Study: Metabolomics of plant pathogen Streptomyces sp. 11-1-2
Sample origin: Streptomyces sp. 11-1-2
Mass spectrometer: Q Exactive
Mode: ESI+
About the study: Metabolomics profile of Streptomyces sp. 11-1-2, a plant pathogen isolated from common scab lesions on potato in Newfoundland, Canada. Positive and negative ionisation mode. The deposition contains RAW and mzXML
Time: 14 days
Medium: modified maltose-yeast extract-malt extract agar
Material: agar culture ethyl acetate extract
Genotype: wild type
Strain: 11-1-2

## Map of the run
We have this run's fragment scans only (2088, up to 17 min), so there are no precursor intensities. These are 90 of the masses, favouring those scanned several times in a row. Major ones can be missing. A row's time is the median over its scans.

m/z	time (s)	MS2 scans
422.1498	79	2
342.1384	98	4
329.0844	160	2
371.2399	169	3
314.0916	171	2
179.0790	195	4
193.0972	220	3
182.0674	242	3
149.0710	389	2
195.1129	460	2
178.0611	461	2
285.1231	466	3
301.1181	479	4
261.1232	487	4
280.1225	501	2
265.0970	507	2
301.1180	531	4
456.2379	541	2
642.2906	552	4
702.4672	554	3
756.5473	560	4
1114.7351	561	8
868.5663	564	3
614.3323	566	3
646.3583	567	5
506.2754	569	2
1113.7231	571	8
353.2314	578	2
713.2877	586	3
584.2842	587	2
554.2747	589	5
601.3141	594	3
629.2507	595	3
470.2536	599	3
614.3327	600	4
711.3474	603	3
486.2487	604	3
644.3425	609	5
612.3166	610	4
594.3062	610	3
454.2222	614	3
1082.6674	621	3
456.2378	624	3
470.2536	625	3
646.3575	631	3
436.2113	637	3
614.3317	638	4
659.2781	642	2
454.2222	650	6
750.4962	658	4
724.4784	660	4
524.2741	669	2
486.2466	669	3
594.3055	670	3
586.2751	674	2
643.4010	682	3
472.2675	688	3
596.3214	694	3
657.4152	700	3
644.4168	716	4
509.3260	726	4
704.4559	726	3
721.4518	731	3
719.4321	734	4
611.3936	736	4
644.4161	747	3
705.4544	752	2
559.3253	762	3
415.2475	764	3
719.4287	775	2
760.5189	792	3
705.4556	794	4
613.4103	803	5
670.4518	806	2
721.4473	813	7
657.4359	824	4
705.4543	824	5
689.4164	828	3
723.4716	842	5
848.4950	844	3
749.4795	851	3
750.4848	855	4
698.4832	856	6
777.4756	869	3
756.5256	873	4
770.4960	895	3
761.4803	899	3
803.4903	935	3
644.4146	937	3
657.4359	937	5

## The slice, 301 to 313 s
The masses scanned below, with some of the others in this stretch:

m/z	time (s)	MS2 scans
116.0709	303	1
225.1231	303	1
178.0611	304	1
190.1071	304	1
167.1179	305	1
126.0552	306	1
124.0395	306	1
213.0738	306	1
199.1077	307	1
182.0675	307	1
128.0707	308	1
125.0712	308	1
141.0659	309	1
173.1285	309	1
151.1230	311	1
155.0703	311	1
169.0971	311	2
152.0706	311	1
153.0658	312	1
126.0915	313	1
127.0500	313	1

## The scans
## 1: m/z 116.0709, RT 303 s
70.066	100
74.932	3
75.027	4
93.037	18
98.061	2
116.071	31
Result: [M+H]+ of C5H9NO2, probably Proline, O=C(O)C1CCCN1.
Ranked candidates for C5H9NO2 [M+H]+: Proline, O=C(O)C1CCCN1 70%; something else 30%

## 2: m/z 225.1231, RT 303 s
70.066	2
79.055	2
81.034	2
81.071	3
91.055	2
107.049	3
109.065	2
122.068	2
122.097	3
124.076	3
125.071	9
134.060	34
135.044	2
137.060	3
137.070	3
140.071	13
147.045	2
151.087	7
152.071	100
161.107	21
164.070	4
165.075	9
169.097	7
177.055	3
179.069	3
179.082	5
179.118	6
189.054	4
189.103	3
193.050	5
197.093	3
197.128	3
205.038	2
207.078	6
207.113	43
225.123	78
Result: Assigned ions: 207.113 C11H15N2O2+, 152.071 C8H10NO2+, 134.060 C8H8NO+. Likely formula C11H16N2O3 ([M+H]+, ion C11H17N2O3+).

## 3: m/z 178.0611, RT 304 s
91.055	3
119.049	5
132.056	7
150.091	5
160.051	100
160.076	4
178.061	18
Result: Fragments: 160.051 C8H6N3O+, 132.056 C7H6N3+. Likely formula C8H7N3O2 ([M+H]+, ion C8H8N3O2+).

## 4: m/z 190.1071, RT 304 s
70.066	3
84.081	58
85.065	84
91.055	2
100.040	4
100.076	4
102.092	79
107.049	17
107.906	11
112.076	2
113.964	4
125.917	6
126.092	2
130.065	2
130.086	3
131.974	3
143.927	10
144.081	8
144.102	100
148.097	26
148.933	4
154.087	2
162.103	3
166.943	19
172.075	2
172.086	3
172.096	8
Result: Composition C8H16NO4+; not identified further.

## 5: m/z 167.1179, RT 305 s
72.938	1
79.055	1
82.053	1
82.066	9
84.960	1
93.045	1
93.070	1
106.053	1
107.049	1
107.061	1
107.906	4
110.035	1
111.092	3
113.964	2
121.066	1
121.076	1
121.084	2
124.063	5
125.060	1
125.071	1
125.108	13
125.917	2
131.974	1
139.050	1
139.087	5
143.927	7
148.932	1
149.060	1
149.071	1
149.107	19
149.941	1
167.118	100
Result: Likely formula C9H14N2O ([M+H]+, ion C9H15N2O+).
Ranked candidates for C9H14N2O [M+H]+: 1-[2-(2-methylpropyl)-1H-imidazol-5-yl]ethanone, CC(=O)c1cnc(CC(C)C)[nH]1 10%; CCCCc1ncc(C(C)=O)[nH]1 (in silico) 10%; 1-[5-(2-methylpropyl)-1H-pyrazol-3-yl]ethanone, CC(=O)c1cc(CC(C)C)[nH]n1 4%; something else 76%

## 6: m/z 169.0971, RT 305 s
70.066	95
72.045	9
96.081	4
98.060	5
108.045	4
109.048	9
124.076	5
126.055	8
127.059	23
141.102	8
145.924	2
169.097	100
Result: Composition C8H13N2O2+; not identified further. Likely class: Carboxylic acids and derivatives.

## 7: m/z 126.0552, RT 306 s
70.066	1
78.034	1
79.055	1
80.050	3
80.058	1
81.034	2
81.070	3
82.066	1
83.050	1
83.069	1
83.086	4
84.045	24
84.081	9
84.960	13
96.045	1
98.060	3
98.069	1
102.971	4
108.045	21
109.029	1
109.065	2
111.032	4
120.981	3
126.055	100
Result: Fragment formulas: 108.045 C6H6NO+, 84.045 C4H6NO+, 80.050 C5H6N+. Likely formula C6H7NO2 ([M+H]+, ion C6H8NO2+).
Ranked candidates for C6H7NO2 [M+H]+: 1-(3-hydroxy-1H-pyrrol-2-yl)ethanone, CC(=O)c1[nH]ccc1O 4%; CC(=O)c1cc[nH]c1O (in silico) 4%; 1-(5-hydroxy-1H-pyrrol-2-yl)ethanone, CC(=O)c1ccc(O)[nH]1 4%; something else 88%

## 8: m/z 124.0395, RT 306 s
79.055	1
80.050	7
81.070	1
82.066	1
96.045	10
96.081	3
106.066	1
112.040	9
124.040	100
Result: Fragment formulas: 96.045 C5H6NO+, 80.050 C5H6N+. Likely formula C6H5NO2 ([M+H]+, ion C6H6NO2+).

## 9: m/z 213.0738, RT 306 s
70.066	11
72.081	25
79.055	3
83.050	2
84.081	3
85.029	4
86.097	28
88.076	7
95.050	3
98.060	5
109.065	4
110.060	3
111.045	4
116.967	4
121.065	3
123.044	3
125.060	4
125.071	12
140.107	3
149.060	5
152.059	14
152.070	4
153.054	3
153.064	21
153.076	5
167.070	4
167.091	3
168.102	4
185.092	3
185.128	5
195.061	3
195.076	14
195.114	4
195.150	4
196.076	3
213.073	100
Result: Losses from the precursor: C2H4O2 to 153.054. Low-mass fragments fit 110.060 C6H8NO+, 85.029 C4H5O2+, 83.050 C5H7O+, 70.066 C4H8N+.

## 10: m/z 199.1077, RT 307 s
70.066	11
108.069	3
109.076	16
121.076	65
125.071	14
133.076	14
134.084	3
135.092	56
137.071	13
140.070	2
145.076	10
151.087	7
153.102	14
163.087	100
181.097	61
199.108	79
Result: Peaks explained: 163.087 C9H11N2O+, 121.076 C7H9N2+. Likely formula C9H14N2O3 ([M+H]+, ion C9H15N2O3+). Likely class: Diazines.
Ranked candidates for C9H14N2O3 [M+H]+: 2-Methyl-3-(2',3',4'-trihydroxybutyl)pyrazine, Cc1nccnc1CC(O)C(O)CO 26%; 4-(6-methylpyrazin-2-yl)butane-1,2,3-triol, Cc1cncc(CC(O)C(O)CO)n1 22%; something else 52%

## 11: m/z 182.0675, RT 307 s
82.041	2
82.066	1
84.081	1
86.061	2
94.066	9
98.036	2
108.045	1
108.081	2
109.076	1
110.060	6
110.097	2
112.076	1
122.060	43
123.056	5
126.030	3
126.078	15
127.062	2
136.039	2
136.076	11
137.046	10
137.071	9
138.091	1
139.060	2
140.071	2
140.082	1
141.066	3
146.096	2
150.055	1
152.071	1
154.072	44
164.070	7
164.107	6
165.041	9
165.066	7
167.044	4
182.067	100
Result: Likely formula C6H7N5O2 ([M+H]+, ion C6H8N5O2+).

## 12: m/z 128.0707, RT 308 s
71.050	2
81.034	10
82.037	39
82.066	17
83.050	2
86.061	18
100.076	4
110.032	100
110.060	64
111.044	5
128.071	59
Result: Composition C6H10NO2+; not identified further. This scan alone may not settle the call.

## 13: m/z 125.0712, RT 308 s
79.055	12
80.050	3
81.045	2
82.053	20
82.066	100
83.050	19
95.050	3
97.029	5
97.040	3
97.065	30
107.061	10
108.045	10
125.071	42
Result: Assigned product ions: 108.045 C6H6NO+, 107.061 C6H7N2+, 83.050 C5H7O+, 82.066 C5H8N+. Composition C6H9N2O+; not identified further.

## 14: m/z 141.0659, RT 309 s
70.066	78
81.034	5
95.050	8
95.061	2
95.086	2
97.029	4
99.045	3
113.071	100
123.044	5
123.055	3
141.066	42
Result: Composition C6H9N2O2+; not identified further.

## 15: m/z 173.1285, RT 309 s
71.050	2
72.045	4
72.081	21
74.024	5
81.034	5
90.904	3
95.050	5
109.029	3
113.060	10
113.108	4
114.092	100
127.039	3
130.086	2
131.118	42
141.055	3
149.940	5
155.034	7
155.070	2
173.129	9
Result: Tentative: N-(4-acetamidobutyl)acetamide (C8H16N2O2, [M+H]+), CC(=O)NCCCCNC(C)=O, or a close isomer. (Carboxylic acids and derivatives)

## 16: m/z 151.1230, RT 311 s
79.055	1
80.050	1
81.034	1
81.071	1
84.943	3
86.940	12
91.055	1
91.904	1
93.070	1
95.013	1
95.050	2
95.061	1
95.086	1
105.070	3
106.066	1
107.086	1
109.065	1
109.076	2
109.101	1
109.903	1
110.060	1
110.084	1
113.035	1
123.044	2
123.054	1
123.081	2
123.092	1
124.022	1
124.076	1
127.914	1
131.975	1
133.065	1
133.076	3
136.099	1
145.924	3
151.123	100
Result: Best ion formula, uncertain: C9H15N2+. The call may need more than this one scan.

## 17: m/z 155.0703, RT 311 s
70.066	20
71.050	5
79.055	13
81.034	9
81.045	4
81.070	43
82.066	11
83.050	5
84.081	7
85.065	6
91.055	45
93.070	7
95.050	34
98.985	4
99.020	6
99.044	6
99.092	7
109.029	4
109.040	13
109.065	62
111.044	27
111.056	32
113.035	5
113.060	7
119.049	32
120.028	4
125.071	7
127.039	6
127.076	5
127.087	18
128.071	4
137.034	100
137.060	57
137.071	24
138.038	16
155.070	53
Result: Losses from the precursor: H2O to 137.060, CH2O2 to 109.065, CH2O2 + H2O to 91.055, C2H2O3 to 81.070. Low-mass fragments fit 111.056 C5H7N2O+, 109.065 C7H9O+, 95.050 C6H7O+, 91.055 C7H7+, 81.070 C6H9+.

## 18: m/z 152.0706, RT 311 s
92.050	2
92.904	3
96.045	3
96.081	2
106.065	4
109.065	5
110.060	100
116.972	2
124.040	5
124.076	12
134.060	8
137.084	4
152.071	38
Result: Fragments: 124.076 C7H10NO+, 110.060 C6H8NO+. Composition C8H10NO2+; not identified further.

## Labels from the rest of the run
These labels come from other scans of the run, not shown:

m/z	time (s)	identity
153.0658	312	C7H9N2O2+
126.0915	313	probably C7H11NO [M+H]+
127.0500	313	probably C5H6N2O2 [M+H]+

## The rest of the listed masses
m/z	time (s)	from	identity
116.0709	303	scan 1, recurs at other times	likely Proline, C5H9NO2 [M+H]+ (perhaps background, or a peak's tail)
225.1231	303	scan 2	probably C11H16N2O3 [M+H]+
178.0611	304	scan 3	probably C8H7N3O2 [M+H]+
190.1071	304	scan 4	C8H16NO4+
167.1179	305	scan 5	probably C9H14N2O [M+H]+
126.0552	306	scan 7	probably C6H7NO2 [M+H]+
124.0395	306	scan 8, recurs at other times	probably C6H5NO2 [M+H]+ (perhaps background, or a peak's tail)
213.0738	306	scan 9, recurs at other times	unassigned (perhaps background, or a peak's tail)
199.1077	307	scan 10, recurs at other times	probably C9H14N2O3 [M+H]+ (perhaps background, or a peak's tail)
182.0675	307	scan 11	probably C6H7N5O2 [M+H]+
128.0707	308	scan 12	probably C6H10NO2+
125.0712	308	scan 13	C6H9N2O+
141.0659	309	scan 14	C6H9N2O2+
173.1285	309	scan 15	tentatively N-(4-acetamidobutyl)acetamide or an isomer, C8H16N2O2 [M+H]+
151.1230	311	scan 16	tentatively C9H15N2+
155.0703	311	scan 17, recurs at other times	unassigned (perhaps background, or a peak's tail)
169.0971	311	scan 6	C8H13N2O2+
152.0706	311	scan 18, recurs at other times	C8H10NO2+ (perhaps background, or a peak's tail)